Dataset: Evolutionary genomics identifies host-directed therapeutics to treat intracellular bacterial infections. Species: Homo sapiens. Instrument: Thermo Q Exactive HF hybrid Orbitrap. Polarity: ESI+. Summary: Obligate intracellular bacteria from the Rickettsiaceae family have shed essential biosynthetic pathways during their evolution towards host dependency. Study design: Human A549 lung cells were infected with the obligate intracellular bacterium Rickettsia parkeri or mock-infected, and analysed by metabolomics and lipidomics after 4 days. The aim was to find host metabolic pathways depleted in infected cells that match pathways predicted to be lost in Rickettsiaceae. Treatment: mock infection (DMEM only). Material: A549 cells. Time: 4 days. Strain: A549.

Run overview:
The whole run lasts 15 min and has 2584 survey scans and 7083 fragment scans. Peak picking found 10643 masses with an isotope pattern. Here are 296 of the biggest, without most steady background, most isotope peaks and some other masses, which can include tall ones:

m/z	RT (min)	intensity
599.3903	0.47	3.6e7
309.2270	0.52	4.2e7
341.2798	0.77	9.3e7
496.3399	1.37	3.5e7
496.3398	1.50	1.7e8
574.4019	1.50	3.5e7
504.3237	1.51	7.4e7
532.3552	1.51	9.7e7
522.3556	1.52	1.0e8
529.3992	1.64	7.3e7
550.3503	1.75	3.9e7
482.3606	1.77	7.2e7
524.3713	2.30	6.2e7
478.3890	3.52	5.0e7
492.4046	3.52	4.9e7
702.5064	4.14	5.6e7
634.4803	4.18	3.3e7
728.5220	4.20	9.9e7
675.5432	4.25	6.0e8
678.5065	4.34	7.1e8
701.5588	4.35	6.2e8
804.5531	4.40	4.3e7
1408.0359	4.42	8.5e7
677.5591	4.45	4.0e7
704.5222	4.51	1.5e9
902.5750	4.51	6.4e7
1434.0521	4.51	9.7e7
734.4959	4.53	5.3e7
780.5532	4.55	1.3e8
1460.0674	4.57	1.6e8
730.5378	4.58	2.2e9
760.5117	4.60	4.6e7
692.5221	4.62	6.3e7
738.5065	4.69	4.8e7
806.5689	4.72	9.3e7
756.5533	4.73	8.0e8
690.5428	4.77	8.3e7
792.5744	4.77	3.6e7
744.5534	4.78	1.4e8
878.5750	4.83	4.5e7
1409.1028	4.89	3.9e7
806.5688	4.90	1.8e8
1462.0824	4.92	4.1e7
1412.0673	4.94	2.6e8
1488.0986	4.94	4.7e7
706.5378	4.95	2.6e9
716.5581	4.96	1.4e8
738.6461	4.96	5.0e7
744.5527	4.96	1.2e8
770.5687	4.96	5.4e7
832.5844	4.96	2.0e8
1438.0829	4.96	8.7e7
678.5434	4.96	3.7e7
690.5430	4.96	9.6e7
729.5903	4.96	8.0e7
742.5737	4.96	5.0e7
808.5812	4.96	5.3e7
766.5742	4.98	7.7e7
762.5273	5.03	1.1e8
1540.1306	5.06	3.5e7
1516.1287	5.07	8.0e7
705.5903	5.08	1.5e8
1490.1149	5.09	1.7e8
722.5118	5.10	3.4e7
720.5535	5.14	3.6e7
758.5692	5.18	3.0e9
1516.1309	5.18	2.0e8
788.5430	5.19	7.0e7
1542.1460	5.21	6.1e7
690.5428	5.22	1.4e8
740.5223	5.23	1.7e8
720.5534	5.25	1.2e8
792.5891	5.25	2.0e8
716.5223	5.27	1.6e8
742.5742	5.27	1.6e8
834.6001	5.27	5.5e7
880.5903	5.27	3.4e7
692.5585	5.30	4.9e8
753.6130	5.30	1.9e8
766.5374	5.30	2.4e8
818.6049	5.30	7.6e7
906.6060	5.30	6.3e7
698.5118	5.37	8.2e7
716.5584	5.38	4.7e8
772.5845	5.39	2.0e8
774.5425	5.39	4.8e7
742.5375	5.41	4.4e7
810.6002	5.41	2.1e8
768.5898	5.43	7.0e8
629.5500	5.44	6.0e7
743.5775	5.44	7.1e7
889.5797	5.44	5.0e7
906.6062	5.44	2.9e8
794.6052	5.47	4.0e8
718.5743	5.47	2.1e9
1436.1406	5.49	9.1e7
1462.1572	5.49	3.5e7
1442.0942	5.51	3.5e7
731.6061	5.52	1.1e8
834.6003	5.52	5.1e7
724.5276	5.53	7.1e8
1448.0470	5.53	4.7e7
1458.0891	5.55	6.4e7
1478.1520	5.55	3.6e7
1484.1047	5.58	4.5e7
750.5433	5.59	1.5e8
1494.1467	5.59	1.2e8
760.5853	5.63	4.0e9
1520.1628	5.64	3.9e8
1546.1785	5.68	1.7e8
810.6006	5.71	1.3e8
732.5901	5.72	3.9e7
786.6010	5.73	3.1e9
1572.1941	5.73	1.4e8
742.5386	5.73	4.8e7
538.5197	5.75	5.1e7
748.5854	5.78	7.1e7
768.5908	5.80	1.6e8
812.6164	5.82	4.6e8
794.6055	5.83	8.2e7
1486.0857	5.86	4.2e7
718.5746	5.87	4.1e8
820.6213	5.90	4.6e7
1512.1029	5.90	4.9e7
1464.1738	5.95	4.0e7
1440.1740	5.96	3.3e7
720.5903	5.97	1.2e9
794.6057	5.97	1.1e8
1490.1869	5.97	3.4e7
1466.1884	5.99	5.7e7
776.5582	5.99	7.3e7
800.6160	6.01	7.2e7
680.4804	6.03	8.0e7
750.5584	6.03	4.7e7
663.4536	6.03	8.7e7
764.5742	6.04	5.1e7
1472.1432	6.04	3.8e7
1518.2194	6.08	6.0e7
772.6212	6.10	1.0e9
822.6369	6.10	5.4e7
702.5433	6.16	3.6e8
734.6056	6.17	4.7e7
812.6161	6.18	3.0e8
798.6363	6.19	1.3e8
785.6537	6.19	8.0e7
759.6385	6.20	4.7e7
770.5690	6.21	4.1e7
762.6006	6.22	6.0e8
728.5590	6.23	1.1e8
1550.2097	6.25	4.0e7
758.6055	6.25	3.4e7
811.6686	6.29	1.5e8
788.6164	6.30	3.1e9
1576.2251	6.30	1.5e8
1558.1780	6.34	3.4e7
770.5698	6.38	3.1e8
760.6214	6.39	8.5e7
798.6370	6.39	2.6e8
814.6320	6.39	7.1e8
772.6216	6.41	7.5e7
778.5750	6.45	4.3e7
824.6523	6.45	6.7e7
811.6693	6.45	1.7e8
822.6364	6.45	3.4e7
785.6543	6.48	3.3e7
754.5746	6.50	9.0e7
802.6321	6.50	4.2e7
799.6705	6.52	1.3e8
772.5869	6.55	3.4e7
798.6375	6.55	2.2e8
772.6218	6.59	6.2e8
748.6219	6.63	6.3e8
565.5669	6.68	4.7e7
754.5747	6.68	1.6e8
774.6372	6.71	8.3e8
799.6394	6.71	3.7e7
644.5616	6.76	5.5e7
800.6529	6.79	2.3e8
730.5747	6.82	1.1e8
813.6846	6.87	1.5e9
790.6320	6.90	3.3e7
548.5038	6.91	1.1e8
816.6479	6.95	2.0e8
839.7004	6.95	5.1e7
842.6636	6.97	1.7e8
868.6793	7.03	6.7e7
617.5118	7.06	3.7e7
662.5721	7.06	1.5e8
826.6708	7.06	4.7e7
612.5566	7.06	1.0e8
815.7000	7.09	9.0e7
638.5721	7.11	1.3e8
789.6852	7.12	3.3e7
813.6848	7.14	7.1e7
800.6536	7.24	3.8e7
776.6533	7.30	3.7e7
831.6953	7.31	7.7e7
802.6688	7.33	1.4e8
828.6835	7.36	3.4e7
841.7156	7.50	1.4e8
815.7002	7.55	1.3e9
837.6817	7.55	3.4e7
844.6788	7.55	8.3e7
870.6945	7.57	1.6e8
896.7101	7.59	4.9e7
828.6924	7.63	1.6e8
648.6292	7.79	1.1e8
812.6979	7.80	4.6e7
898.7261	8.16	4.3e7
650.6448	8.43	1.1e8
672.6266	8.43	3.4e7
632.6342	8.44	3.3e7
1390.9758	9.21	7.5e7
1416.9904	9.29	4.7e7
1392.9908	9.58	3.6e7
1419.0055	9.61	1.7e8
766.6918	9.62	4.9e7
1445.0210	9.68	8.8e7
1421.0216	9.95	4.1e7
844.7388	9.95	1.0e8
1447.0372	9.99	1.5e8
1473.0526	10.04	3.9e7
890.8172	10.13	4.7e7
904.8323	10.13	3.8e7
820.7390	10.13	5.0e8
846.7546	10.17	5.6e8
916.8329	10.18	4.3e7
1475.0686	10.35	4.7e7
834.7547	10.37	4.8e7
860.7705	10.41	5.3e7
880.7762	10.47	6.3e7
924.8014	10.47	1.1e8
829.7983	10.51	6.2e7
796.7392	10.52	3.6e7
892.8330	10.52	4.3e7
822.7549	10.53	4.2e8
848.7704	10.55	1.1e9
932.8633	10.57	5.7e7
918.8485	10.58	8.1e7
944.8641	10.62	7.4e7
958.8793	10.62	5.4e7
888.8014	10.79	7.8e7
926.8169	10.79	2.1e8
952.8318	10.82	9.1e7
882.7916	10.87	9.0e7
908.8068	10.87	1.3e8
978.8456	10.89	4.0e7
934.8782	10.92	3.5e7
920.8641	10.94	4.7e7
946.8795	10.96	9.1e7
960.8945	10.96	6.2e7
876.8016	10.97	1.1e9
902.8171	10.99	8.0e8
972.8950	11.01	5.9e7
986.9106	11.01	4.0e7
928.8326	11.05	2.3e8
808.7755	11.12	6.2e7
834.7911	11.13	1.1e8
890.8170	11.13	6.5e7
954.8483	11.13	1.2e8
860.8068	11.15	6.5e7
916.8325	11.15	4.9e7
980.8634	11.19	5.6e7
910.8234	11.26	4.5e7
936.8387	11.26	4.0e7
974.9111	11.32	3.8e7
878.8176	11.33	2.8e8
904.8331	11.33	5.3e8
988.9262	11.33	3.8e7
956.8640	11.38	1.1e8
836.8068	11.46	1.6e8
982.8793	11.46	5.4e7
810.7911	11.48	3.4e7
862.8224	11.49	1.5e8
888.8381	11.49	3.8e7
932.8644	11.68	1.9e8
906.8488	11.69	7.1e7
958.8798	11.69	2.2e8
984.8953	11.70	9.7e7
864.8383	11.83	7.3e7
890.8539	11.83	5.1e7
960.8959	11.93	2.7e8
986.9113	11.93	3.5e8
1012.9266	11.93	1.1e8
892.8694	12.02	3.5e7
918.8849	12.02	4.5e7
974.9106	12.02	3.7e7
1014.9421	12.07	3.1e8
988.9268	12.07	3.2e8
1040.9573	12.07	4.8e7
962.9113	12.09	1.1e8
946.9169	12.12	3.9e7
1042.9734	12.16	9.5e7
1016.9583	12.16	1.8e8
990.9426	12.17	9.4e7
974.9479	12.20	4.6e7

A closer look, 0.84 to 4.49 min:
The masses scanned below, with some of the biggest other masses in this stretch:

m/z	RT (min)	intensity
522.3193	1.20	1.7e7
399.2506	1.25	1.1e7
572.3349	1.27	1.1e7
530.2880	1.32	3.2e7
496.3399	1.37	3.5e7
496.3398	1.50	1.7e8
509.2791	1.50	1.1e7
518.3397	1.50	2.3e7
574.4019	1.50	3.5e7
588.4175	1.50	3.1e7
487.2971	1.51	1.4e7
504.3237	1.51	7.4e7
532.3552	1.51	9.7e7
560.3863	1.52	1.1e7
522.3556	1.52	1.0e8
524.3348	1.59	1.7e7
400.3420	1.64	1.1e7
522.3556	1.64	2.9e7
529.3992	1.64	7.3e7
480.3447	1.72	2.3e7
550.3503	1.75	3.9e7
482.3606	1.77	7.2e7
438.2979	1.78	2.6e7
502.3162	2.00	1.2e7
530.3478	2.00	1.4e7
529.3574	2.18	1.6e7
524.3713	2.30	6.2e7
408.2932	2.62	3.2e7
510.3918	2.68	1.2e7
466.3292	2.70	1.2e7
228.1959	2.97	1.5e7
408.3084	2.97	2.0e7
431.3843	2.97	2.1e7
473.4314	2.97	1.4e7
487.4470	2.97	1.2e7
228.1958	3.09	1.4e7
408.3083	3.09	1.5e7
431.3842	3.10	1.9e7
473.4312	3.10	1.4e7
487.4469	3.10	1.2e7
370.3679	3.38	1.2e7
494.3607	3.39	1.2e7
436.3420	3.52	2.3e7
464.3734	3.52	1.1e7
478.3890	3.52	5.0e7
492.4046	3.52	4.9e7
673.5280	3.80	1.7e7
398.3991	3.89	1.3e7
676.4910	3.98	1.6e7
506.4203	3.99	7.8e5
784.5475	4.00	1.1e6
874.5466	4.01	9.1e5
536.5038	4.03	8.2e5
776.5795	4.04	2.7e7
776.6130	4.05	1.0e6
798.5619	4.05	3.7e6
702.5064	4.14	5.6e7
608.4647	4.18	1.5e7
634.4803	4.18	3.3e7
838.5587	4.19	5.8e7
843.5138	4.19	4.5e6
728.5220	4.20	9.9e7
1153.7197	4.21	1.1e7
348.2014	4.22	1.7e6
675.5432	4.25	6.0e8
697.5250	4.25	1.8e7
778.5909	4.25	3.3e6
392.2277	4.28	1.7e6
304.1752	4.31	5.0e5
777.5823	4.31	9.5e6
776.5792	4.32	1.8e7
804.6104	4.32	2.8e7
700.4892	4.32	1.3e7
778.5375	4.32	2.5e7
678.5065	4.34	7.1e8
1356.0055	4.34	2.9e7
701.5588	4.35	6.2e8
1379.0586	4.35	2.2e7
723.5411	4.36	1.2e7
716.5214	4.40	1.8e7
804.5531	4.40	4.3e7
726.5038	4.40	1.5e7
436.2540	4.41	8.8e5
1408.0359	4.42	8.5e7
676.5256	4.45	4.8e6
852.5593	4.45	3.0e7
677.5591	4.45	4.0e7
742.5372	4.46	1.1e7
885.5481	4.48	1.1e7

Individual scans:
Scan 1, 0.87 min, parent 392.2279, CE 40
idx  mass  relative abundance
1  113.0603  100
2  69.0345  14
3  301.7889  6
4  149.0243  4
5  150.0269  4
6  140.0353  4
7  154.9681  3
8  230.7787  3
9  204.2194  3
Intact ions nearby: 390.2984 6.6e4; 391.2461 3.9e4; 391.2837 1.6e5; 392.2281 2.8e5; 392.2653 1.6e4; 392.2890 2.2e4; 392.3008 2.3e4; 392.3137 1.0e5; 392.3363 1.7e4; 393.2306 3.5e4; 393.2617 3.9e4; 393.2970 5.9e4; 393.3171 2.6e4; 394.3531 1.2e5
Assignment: Tentatively C=C(C)C(=O)OCCOCCOCCOCCOCCOC(=O)C(=C)C or a related isomer (C18H30O8, [M+NH4]+).
Chance of each structure for C18H30O8 [M+NH4]+:
  0.37 C=C(C)C(=O)OCCOCCOCCOCCOCCOC(=O)C(=C)C
  0.63 something else
Peaks:
  69.0345 = C4H5O+
  113.0603 = C6H9O2+

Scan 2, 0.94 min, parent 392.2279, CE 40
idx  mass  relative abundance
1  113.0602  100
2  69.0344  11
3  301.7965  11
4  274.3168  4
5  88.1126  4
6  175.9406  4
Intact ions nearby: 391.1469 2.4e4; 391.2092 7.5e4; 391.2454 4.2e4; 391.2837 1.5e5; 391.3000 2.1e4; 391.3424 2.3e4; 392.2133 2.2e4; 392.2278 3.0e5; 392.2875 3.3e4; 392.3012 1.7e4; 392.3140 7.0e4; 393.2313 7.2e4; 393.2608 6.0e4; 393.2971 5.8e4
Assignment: Tentatively C=C(C)C(=O)OCCOCCOCCOCCOCCOC(=O)C(=C)C or a related isomer (C18H30O8, [M+NH4]+).
Chance of each structure for C18H30O8 [M+NH4]+:
  0.30 C=C(C)C(=O)OCCOCCOCCOCCOCCOC(=O)C(=C)C
  0.03 C=C(C)C(=O)OC(C)OCCOCCOCCOC(C)OC(=O)C(=C)C
  0.67 something else
Peaks:
  69.0344 = C4H5O+
  113.0602 = C6H9O2+

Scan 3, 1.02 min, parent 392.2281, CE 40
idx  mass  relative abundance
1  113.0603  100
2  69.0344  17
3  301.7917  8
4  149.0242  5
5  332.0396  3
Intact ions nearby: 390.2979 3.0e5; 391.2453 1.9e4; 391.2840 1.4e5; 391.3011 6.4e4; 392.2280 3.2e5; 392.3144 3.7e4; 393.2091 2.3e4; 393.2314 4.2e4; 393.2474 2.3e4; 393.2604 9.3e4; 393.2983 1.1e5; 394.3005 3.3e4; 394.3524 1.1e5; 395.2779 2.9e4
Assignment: Tentatively C=C(C)C(=O)OCCOCCOCCOCCOCCOC(=O)C(=C)C or a related isomer (C18H30O8, [M+NH4]+).
Chance of each structure for C18H30O8 [M+NH4]+:
  0.37 C=C(C)C(=O)OCCOCCOCCOCCOCCOC(=O)C(=C)C
  0.63 something else
Peaks:
  69.0344 = C4H5O+
  113.0603 = C6H9O2+
  149.0242 = C8H5O3+

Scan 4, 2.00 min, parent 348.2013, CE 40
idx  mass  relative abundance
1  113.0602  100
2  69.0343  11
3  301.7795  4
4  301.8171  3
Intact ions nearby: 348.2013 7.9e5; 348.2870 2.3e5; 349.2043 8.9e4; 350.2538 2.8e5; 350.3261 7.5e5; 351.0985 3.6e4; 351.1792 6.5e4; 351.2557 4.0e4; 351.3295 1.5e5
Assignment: Tentatively Tetraethylene glycol dimethacrylate, C=C(C)C(=O)OCCOCCOCCOCCOC(=O)C(=C)C or a related isomer (C16H26O7, [M+NH4]+).
Chance of each structure for C16H26O7 [M+NH4]+:
  0.33 Tetraethylene glycol dimethacrylate, C=C(C)C(=O)OCCOCCOCCOCCOC(=O)C(=C)C
  0.04 C=C(C)C(=O)OCCOCC(OCC)OCCOC(=O)C(=C)C
  0.63 something else
Peaks:
  69.0343 = C4H5O+
  113.0602 = C6H9O2+

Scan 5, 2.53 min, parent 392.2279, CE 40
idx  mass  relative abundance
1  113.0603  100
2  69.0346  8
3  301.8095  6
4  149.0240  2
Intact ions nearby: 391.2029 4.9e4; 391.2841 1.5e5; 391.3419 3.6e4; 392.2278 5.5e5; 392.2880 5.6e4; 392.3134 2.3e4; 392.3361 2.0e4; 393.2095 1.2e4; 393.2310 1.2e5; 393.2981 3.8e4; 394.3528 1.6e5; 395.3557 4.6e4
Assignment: Tentatively C=C(C)C(=O)OCCOCCOCCOCCOCCOC(=O)C(=C)C or a related isomer (C18H30O8, [M+NH4]+).
Chance of each structure for C18H30O8 [M+NH4]+:
  0.37 C=C(C)C(=O)OCCOCCOCCOCCOCCOC(=O)C(=C)C
  0.63 something else
Peaks:
  69.0346 = C4H5O+
  113.0603 = C6H9O2+

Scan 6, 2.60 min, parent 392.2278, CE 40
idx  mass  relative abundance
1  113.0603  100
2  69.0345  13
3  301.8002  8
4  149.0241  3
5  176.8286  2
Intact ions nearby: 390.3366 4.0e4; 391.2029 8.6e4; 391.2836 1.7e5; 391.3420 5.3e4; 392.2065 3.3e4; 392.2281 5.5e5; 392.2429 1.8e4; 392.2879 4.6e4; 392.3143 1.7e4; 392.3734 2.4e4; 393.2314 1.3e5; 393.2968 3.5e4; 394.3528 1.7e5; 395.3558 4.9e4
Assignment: Tentatively C=C(C)C(=O)OCCOCCOCCOCCOCCOC(=O)C(=C)C or a related isomer (C18H30O8, [M+NH4]+).
Chance of each structure for C18H30O8 [M+NH4]+:
  0.37 C=C(C)C(=O)OCCOCCOCCOCCOCCOC(=O)C(=C)C
  0.63 something else
Peaks:
  69.0345 = C4H5O+
  113.0603 = C6H9O2+

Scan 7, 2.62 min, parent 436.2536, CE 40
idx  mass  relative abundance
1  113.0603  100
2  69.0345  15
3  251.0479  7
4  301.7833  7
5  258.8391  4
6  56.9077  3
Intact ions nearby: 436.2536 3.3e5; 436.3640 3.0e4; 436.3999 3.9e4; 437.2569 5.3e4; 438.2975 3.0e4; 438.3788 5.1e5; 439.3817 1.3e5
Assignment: C20H38NO9+; most likely C20H34O9 as [M+NH4]+. No structure assigned.
Chance of each structure for C20H34O9 [M+NH4]+:
  0.57 C=C(C)C(=O)OCCOCCOCCOCCOCCOCCOC(=O)C(=C)C
  0.43 something else
Peaks:
  69.0345 = C4H5O+
  113.0603 = C6H9O2+

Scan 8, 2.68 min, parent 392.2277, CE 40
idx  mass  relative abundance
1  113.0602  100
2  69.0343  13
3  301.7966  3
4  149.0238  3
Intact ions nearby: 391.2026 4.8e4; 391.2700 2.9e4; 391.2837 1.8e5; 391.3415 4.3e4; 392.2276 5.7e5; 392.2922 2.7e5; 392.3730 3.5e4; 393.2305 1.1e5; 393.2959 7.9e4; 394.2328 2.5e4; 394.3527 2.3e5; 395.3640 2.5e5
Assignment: Tentatively C=C(C)C(=O)OCCOCCOCCOCCOCCOC(=O)C(=C)C or a related isomer (C18H30O8, [M+NH4]+).
Chance of each structure for C18H30O8 [M+NH4]+:
  0.37 C=C(C)C(=O)OCCOCCOCCOCCOCCOC(=O)C(=C)C
  0.63 something else
Peaks:
  69.0343 = C4H5O+
  113.0602 = C6H9O2+

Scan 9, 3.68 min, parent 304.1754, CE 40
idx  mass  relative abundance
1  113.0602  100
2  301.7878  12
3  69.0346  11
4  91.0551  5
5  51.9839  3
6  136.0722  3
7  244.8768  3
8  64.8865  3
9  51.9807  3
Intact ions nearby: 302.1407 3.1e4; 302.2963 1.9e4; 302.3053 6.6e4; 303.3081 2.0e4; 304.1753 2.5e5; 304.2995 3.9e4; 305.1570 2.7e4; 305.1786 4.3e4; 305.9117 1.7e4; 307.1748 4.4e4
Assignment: [M+NH4]+ of C14H22O6, probably C=C(C)C(=O)OCCOCCOCCOC(=O)C(=C)C.
Chance of each structure for C14H22O6 [M+NH4]+:
  0.74 C=C(C)C(=O)OCCOCCOCCOC(=O)C(=C)C
  0.26 something else
Peaks:
  69.0346 = C4H5O+
  91.0551 = C7H7+
  113.0602 = C6H9O2+

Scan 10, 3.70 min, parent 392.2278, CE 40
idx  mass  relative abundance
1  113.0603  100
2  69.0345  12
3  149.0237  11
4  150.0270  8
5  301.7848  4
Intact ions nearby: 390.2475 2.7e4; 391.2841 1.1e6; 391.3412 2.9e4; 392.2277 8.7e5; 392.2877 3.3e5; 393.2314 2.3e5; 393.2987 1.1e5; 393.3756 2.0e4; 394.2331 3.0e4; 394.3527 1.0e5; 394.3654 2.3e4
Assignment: [M+NH4]+ of C18H30O8; best candidate, uncertain: C=C(C)C(=O)OCCOCCOCCOCCOCCOC(=O)C(=C)C.
Chance of each structure for C18H30O8 [M+NH4]+:
  0.70 C=C(C)C(=O)OCCOCCOCCOCCOCCOC(=O)C(=C)C
  0.30 something else
Peaks:
  69.0345 = C4H5O+
  113.0603 = C6H9O2+
  149.0237 = C8H5O3+

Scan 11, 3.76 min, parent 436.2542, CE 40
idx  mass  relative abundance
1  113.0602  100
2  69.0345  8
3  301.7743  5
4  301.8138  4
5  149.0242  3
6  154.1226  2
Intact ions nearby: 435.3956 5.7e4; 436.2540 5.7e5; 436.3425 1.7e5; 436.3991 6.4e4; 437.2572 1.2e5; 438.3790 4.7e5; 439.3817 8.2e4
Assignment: [M+NH4]+ of C20H34O9; best candidate, uncertain: C=C(C)C(=O)OCCOCCOCCOCCOCCOCCOC(=O)C(=C)C.
Chance of each structure for C20H34O9 [M+NH4]+:
  0.68 C=C(C)C(=O)OCCOCCOCCOCCOCCOCCOC(=O)C(=C)C
  0.32 something else
Peaks:
  69.0345 = C4H5O+
  113.0602 = C6H9O2+

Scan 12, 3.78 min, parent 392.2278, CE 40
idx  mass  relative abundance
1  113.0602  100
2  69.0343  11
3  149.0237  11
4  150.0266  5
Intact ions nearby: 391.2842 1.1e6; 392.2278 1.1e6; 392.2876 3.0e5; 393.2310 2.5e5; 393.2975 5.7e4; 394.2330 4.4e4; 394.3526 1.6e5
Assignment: [M+NH4]+ of C18H30O8; best candidate, uncertain: C=C(C)C(=O)OCCOCCOCCOCCOCCOC(=O)C(=C)C.
Chance of each structure for C18H30O8 [M+NH4]+:
  0.70 C=C(C)C(=O)OCCOCCOCCOCCOCCOC(=O)C(=C)C
  0.30 something else
Peaks:
  69.0343 = C4H5O+
  113.0602 = C6H9O2+
  149.0237 = C8H5O3+

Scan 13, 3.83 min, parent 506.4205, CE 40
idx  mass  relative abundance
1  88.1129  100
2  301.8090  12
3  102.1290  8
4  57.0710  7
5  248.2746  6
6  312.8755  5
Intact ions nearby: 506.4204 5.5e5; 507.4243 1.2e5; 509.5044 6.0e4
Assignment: Ranked ion formulas (unconfirmed): C31H56NO4+ 0.61. Top candidate: [M+H]+ of C31H55NO4. Under C31H56NO4+: assigned product ions: 102.1290 C6H16N+, 88.1129 C5H14N+, 57.0710 C4H9+.

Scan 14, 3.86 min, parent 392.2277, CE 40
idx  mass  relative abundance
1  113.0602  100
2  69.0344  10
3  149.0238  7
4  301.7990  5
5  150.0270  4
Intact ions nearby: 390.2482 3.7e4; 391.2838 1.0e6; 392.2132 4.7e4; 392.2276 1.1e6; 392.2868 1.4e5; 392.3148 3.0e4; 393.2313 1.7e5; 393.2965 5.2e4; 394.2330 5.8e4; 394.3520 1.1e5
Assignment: [M+NH4]+ of C18H30O8; best candidate, uncertain: C=C(C)C(=O)OCCOCCOCCOCCOCCOC(=O)C(=C)C.
Chance of each structure for C18H30O8 [M+NH4]+:
  0.69 C=C(C)C(=O)OCCOCCOCCOCCOCCOC(=O)C(=C)C
  0.31 something else
Peaks:
  69.0344 = C4H5O+
  113.0602 = C6H9O2+
  149.0238 = C8H5O3+

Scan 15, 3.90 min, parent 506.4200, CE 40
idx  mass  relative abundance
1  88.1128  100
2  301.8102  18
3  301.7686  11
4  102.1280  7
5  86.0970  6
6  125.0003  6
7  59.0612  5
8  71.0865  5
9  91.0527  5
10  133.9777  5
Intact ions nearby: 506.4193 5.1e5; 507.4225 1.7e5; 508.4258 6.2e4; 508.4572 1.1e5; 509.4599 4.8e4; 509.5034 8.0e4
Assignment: Ranked ion formulas (unconfirmed): C31H56NO4+ 0.76. Under C31H56NO4+: fragment formulas: 102.1280 C6H16N+, 88.1128 C5H14N+, 86.0970 C5H12N+, 71.0865 C5H11+.

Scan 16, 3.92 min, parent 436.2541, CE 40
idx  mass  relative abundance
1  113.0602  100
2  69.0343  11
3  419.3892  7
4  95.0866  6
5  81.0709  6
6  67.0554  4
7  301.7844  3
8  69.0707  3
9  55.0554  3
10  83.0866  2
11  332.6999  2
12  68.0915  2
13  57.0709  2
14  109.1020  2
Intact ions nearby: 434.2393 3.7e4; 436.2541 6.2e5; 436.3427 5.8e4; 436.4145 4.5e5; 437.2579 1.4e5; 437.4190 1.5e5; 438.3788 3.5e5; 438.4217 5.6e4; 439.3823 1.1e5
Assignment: C20H38NO9+; most likely C20H34O9 as [M+NH4]+. No structure assigned. Class: Carboxylic acids and derivatives.
Chance of each structure for C20H34O9 [M+NH4]+:
  0.55 C=C(C)C(=O)OCCOCCOCCOCCOCCOCCOC(=O)C(=C)C
  0.45 something else
Peaks:
  67.0554 = C5H7+
  69.0343 = C4H5O+
  81.0709 = C6H9+
  95.0866 = C7H11+
  113.0602 = C6H9O2+

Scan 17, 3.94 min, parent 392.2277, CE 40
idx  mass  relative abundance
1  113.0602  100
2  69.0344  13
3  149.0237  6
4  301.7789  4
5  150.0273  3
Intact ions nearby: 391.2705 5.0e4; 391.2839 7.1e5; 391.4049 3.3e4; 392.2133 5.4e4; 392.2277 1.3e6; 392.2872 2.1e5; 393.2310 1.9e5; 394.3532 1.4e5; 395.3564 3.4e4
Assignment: [M+NH4]+ of C18H30O8; best candidate, uncertain: C=C(C)C(=O)OCCOCCOCCOCCOCCOC(=O)C(=C)C.
Chance of each structure for C18H30O8 [M+NH4]+:
  0.68 C=C(C)C(=O)OCCOCCOCCOCCOCCOC(=O)C(=C)C
  0.32 something else
Peaks:
  69.0344 = C4H5O+
  113.0602 = C6H9O2+
  149.0237 = C8H5O3+

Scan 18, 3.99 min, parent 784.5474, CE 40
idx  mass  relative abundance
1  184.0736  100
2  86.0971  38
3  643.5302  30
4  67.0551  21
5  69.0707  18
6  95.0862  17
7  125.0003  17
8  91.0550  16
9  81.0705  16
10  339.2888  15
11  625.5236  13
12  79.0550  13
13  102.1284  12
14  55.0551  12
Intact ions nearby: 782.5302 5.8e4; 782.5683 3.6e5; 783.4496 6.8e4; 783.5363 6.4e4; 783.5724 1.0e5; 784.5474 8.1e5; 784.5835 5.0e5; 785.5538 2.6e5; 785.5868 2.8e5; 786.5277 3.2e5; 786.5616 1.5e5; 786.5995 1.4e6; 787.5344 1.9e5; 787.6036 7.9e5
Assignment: Tentative composition C43H79NO9P+.
Peaks:
  55.0551 = C4H7+
  67.0551 = C5H7+
  69.0707 = C5H9+
  79.0550 = C6H7+
  81.0705 = C6H9+
  86.0971 = C5H12N+
  91.0550 = C7H7+
  95.0862 = C7H11+
  102.1284 = C6H16N+
  125.0003 = C2H6O4P+
  184.0736 = C5H15NO4P+
  625.5236 = C41H69O4+

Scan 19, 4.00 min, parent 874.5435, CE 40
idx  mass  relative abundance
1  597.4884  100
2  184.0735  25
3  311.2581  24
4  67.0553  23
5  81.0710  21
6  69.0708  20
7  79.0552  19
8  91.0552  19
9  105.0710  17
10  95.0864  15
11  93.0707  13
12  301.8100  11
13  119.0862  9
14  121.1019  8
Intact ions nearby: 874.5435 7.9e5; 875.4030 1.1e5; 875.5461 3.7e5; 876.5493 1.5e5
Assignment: phosphatidylinositol; PI 36:5; C45H77O13P; [M+NH4]+.
Peaks:
  67.0553 = C5H7+
  69.0708 = C5H9+
  79.0552 = C6H7+
  81.0710 = C6H9+
  91.0552 = C7H7+
  93.0707 = C7H9+
  95.0864 = C7H11+
  105.0710 = C8H9+
  119.0862 = C9H11+
  121.1019 = C9H13+
  597.4884 = C32H70O7P+

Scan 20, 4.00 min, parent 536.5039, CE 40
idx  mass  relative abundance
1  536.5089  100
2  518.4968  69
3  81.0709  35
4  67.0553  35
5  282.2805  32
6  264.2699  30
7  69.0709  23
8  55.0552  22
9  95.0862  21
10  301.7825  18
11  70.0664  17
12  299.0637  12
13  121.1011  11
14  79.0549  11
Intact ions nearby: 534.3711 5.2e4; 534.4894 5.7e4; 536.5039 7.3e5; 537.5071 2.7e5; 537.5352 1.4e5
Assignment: The fragments point to ceramide: Cer 18:1;O2/16:1, C34H65NO3, [M+H]+.
Peaks:
  55.0552 = C4H7+
  67.0553 = C5H7+
  69.0709 = C5H9+
  70.0664 = C4H8N+
  79.0549 = C6H7+
  81.0709 = C6H9+
  95.0862 = C7H11+
  121.1011 = C9H13+
  264.2699 = C18H34N+
  282.2805 = C18H36NO+
  518.4968 = C34H64NO2+ loss of H2O
  536.5089 = C34H66NO3+ (precursor)

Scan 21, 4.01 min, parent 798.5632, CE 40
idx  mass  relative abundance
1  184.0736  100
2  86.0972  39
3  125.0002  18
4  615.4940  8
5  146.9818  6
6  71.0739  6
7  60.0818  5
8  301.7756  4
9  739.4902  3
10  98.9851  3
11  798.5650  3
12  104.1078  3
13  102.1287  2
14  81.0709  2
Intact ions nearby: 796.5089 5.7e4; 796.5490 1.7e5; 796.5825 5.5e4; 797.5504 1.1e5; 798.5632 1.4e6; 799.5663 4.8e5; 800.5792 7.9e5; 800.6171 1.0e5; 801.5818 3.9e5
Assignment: Composition C42H82NNaO9P+; not identified further. This ion alone may not settle the call.
Peaks:
  60.0818 = C3H10N+
  86.0972 = C5H12N+
  146.9818 = C2H5NaO4P+
  615.4940 = C39H68O3P+
  798.5650 = C42H82NNaO9P+ (precursor)

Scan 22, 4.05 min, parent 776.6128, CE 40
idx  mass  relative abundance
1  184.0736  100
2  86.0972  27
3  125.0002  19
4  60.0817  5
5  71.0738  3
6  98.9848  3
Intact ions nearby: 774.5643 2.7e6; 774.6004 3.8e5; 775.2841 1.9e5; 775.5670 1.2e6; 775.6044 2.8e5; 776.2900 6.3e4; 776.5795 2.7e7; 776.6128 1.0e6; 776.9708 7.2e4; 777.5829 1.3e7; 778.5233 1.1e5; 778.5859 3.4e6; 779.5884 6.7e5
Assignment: Lipid PC 35:0 (C43H86NO8P, [M+H]+); chains and positions are not fixed.
Peaks:
  60.0817 = C3H10N+
  86.0972 = C5H12N+
  125.0002 = C2H6O4P+
  184.0736 = C5H15NO4P+

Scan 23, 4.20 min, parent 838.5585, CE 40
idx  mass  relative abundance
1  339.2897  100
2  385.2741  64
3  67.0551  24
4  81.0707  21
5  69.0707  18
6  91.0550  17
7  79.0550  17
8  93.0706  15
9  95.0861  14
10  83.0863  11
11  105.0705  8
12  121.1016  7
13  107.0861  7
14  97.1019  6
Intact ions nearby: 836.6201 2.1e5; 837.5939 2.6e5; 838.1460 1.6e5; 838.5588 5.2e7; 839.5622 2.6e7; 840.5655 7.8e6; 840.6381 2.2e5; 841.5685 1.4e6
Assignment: Composition C46H81NO10P+; not identified further.
Peaks:
  67.0551 = C5H7+
  69.0707 = C5H9+
  79.0550 = C6H7+
  81.0707 = C6H9+
  83.0863 = C6H11+
  91.0550 = C7H7+
  93.0706 = C7H9+
  95.0861 = C7H11+
  97.1019 = C7H13+
  105.0705 = C8H9+
  107.0861 = C8H11+
  121.1016 = C9H13+
  385.2741 = C18H42O6P+

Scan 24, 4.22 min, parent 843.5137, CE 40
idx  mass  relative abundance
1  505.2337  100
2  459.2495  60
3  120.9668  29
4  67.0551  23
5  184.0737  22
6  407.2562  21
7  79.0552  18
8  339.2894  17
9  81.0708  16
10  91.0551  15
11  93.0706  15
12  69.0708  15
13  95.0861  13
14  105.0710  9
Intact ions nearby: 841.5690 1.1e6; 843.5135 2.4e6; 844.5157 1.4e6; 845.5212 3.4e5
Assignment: Composition C46H77NaO10P+; not identified further. This ion alone may not settle the call.

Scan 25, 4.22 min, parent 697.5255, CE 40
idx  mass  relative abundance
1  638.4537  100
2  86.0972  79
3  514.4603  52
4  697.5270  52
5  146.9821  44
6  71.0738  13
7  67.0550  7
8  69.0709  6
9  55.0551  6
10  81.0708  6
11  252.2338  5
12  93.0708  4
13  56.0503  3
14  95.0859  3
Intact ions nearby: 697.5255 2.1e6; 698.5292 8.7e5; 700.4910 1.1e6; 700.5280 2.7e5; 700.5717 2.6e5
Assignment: Tentative composition C37H75N2NaO6P+.

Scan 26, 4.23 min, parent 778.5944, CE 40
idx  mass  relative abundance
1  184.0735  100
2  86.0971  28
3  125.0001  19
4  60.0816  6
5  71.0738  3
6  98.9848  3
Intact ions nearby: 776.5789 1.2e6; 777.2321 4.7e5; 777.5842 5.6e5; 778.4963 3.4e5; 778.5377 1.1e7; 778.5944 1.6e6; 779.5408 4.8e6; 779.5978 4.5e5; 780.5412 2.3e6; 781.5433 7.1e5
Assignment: C42H85NO9P+; most likely C42H85NO9P as [M]+. No structure assigned. The spectrum may be mixed.
Peaks:
  60.0816 = C3H10N+
  86.0971 = C5H12N+
  125.0001 = C2H6O4P+
  184.0735 = C5H15NO4P+

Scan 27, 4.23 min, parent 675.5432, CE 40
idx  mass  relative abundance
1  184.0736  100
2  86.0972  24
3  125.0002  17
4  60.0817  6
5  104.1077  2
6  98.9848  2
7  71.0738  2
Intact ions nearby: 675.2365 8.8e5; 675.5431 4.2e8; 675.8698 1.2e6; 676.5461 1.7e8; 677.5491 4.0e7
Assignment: SM 32:1;O2, C37H75N2O6P, [M+H]+; sphingomyelin by its class-specific fragments. Sum composition; the individual chains are not resolved.
Peaks:
  60.0817 = C3H10N+
  86.0972 = C5H12N+
  125.0002 = C2H6O4P+
  184.0736 = C5H15NO4P+

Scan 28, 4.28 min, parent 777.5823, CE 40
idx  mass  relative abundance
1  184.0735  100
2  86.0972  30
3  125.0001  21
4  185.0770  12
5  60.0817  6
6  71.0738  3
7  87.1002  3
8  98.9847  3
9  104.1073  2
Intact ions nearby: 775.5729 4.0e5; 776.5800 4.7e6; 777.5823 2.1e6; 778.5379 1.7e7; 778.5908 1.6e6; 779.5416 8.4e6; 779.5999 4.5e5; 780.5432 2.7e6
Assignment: Likely the lipid PC 34:1;O (C42H82NO9P, [M+H]+). What was isolated is the M+1 isotope of that ion.

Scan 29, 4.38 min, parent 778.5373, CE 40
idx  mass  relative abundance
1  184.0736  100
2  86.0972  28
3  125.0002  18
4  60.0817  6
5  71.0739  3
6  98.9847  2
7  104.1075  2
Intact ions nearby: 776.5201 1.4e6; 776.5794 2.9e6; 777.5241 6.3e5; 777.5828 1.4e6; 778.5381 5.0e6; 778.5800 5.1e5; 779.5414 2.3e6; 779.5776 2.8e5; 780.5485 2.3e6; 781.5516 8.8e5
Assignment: PC 36:6, C44H76NO8P, [M+H]+; phosphatidylcholine by its class-specific fragments.
Peaks:
  60.0817 = C3H10N+
  86.0972 = C5H12N+
  125.0002 = C2H6O4P+
  184.0736 = C5H15NO4P+

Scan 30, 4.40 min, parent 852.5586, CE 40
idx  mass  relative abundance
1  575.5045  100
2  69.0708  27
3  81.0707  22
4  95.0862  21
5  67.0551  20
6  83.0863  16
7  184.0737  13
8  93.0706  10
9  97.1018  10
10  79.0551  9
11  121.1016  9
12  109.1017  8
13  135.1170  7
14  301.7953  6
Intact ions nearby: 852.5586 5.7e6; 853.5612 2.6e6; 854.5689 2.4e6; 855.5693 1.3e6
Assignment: [M+NH4]+ of PI 34:2, C43H79O13P (rule-based lipid annotation).
Peaks:
  67.0551 = C5H7+
  69.0708 = C5H9+
  79.0551 = C6H7+
  81.0707 = C6H9+
  83.0863 = C6H11+
  93.0706 = C7H9+
  95.0862 = C7H11+
  97.1018 = C7H13+
  109.1017 = C8H13+
  121.1016 = C9H13+
  135.1170 = C10H15+

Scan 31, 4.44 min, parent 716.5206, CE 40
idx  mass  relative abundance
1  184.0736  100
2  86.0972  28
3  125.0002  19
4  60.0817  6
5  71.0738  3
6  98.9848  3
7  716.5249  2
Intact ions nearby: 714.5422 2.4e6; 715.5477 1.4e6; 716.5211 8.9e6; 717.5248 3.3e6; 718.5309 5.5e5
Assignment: Precursor ion composition C39H75NO8P+; no structure assigned.
Peaks:
  60.0817 = C3H10N+
  86.0972 = C5H12N+
  125.0002 = C2H6O4P+
  184.0736 = C5H15NO4P+
  716.5249 = C39H75NO8P+ (precursor)

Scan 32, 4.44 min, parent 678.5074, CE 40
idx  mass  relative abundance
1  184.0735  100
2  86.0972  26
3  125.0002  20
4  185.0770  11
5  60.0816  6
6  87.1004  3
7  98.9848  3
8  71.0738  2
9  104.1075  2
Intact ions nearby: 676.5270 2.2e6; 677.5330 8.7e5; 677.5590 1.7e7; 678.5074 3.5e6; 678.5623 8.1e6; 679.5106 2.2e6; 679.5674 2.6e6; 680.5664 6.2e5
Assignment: Composition C36H73NO8P+; not identified further.
Peaks:
  60.0816 = C3H10N+
  86.0972 = C5H12N+
  125.0002 = C2H6O4P+
  184.0735 = C5H15NO4P+

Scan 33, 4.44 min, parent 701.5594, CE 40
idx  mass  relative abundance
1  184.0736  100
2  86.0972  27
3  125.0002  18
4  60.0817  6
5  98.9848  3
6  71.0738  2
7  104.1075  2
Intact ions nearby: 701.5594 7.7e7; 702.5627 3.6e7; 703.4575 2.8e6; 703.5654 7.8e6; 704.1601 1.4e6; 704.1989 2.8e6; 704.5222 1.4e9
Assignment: SM 34:2;O2, C39H77N2O6P, [M+H]+; sphingomyelin by its class-specific fragments.
Peaks:
  60.0817 = C3H10N+
  86.0972 = C5H12N+
  125.0002 = C2H6O4P+
  184.0736 = C5H15NO4P+

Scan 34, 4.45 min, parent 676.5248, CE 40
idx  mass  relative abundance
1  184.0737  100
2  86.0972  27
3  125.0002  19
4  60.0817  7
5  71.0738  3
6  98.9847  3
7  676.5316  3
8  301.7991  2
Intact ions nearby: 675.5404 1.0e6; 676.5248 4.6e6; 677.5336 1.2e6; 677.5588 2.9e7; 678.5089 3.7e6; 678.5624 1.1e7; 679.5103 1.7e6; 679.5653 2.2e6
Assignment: [M+H]+ of PC O-29:1, C37H74NO7P (rule-based lipid annotation). Sum composition; the individual chains are not resolved.
Peaks:
  60.0817 = C3H10N+
  86.0972 = C5H12N+
  125.0002 = C2H6O4P+
  184.0737 = C5H15NO4P+
  676.5316 = C37H75NO7P+ (precursor)

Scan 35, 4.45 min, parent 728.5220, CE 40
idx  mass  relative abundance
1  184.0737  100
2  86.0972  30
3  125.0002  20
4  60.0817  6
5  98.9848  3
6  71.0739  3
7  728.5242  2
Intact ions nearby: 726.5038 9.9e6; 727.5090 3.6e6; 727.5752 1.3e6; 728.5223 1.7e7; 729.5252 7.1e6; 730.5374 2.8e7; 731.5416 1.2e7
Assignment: Fragments are those of a phosphatidylcholine. Mass fits PC 32:3, C40H74NO8P, as [M+H]+.
Peaks:
  60.0817 = C3H10N+
  86.0972 = C5H12N+
  125.0002 = C2H6O4P+
  184.0737 = C5H15NO4P+
  728.5242 = C40H75NO8P+ (precursor)

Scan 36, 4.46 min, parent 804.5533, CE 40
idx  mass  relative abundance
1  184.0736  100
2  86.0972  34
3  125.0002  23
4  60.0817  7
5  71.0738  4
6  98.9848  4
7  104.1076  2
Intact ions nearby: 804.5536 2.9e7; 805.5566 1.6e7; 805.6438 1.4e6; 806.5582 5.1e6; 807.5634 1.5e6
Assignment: phosphatidylcholine; PC 38:7; C46H78NO8P; [M+H]+.
Peaks:
  60.0817 = C3H10N+
  86.0972 = C5H12N+
  125.0002 = C2H6O4P+
  184.0736 = C5H15NO4P+

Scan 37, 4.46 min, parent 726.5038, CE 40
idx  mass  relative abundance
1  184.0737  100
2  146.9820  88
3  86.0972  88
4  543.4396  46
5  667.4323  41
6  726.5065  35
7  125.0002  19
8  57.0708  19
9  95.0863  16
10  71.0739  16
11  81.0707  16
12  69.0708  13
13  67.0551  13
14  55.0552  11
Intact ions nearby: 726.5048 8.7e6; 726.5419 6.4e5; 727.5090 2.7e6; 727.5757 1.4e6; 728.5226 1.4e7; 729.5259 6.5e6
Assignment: Composition C38H74NNaO8P+; not identified further. Class: Glycerophospholipids.
Peaks:
  55.0552 = C4H7+
  57.0708 = C4H9+
  67.0551 = C5H7+
  69.0708 = C5H9+
  81.0707 = C6H9+
  86.0972 = C5H12N+
  95.0863 = C7H11+
  146.9820 = C2H5NaO4P+
  726.5065 = C38H74NNaO8P+ (precursor)

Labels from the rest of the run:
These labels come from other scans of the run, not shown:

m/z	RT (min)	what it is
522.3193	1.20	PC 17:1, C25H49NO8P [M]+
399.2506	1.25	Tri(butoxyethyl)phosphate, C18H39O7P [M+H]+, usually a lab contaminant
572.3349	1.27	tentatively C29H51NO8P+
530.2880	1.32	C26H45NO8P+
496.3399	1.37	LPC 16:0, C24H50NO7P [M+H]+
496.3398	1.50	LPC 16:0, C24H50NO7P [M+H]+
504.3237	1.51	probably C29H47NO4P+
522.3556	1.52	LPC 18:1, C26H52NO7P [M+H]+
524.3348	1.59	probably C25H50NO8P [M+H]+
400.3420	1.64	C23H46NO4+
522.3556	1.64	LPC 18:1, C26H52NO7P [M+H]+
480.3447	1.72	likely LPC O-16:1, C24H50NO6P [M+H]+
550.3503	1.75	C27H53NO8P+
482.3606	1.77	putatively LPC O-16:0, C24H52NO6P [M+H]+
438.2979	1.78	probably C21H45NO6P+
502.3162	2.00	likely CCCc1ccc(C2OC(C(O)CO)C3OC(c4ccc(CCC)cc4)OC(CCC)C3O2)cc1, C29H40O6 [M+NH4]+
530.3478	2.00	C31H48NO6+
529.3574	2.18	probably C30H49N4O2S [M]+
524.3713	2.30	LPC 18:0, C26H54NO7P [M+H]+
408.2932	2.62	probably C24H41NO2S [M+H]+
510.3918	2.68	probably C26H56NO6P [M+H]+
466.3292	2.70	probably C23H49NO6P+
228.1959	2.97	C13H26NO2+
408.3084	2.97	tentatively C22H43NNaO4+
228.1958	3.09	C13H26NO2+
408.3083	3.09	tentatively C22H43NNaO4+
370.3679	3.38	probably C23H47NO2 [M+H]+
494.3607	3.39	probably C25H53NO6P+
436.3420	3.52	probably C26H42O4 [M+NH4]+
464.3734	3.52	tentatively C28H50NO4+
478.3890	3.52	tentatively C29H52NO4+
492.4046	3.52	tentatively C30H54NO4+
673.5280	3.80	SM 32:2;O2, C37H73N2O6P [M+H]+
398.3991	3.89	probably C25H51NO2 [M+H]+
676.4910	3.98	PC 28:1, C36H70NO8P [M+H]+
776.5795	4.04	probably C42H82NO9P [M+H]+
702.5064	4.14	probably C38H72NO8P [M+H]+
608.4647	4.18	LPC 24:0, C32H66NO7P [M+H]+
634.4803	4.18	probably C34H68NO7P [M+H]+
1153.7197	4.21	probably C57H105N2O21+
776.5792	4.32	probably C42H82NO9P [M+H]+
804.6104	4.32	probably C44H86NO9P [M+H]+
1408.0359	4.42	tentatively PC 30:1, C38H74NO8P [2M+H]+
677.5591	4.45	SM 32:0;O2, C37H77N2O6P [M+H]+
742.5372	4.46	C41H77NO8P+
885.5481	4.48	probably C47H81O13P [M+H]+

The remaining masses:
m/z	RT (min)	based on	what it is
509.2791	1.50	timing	probably [M+Na]+ of the molecule that gives 504.3237 (C29H43O4P)
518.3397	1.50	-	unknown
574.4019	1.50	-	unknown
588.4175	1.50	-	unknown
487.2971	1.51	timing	probably [M+H]+ of the molecule that gives 504.3237 (C29H43O4P)
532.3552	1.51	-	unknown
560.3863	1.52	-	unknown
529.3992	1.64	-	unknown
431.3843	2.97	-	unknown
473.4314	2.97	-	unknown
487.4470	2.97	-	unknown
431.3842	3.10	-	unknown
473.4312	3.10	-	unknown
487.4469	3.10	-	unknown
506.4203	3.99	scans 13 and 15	unknown
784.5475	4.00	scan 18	tentatively C43H79NO9P+
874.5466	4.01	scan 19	PI 36:5, C45H77O13P [M+NH4]+
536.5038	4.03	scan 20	Cer 18:1;O2/16:1, C34H65NO3 [M+H]+
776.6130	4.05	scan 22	PC 35:0, C43H86NO8P [M+H]+
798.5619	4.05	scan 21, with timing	probably [M+Na]+ of the molecule that gives 776.5795 (C42H82NO9P)
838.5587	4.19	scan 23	C46H81NO10P+
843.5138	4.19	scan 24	probably C46H77NaO10P+
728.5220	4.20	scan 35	PC 32:3, C40H74NO8P [M+H]+
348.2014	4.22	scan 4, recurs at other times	tentatively Tetraethylene glycol dimethacrylate or an isomer, C16H26O7 [M+NH4]+, usually a lab contaminant (perhaps background, or a peak's tail)
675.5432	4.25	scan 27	SM 32:1;O2, C37H75N2O6P [M+H]+
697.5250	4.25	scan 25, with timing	probably [M+Na]+ of the molecule that gives 675.5432 (SM 32:1;O2)
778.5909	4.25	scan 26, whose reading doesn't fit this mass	unknown
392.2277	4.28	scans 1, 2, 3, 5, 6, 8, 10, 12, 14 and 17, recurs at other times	tentatively C=C(C)C(=O)OCCOCCOCCOCCOCCOC(=O)C(=C)C or an isomer, C18H30O8 [M+NH4]+, usually a lab contaminant (perhaps background, or a peak's tail)
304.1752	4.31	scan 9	likely C=C(C)C(=O)OCCOCCOCCOC(=O)C(=C)C, C14H22O6 [M+NH4]+, usually a lab contaminant
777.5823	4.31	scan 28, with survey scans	probably an isotope peak of 776.5792
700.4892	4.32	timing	probably [M+Na]+ of the molecule that gives 678.5065 (C36H72NO8P)
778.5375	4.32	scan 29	PC 36:6, C44H76NO8P [M+H]+
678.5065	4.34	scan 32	C36H73NO8P+, which with 700.4892 and 1356.0055 fits [M+H]+ of C36H72NO8P
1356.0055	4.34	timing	probably [2M+H]+ of the molecule that gives 678.5065 (C36H72NO8P)
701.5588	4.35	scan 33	SM 34:2;O2, C39H77N2O6P [M+H]+
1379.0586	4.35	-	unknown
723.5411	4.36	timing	probably [M+Na]+ of the molecule that gives 701.5588 (SM 34:2;O2)
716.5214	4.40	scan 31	C39H75NO8P+
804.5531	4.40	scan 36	PC 38:7, C46H78NO8P [M+H]+
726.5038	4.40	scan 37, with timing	probably [M+Na]+ of the molecule that gives 1408.0359 (tentatively PC 30:1)
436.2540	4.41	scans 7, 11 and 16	tentatively C=C(C)C(=O)OCCOCCOCCOCCOCCOCCOC(=O)C(=C)C, C20H34O9 [M+NH4]+, usually a lab contaminant
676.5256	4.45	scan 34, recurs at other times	PC O-29:1, C37H74NO7P [M+H]+ (perhaps background, or a peak's tail)
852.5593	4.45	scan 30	PI 34:2, C43H79O13P [M+NH4]+

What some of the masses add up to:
- At 1.51 min, 3 masses probably come from one molecule, C29H43O4P: 504.3237 [M+NH4]+, 487.2971 [M+H]+ and 509.2791 [M+Na]+.
- At 4.04 min, 2 masses probably come from one molecule, C42H82NO9P: 776.5795 [M+H]+ and 798.5619 [M+Na]+.
- At 4.25 min, 2 masses probably come from one molecule, SM 32:1;O2 (C37H75N2O6P): 675.5432 [M+H]+ and 697.5250 [M+Na]+.
- At 4.34 min, 3 masses probably come from one molecule, C36H72NO8P: 678.5065 [M+H]+, 700.4892 [M+Na]+ and 1356.0055 [2M+H]+.
- At 4.35 min, 2 masses probably come from one molecule, SM 34:2;O2 (C39H77N2O6P): 701.5588 [M+H]+ and 723.5411 [M+Na]+.
- At 4.42 min, 2 masses probably come from one molecule, tentatively PC 30:1 (C38H74NO8P): 1408.0359 [2M+H]+ and 726.5038 [M+Na]+.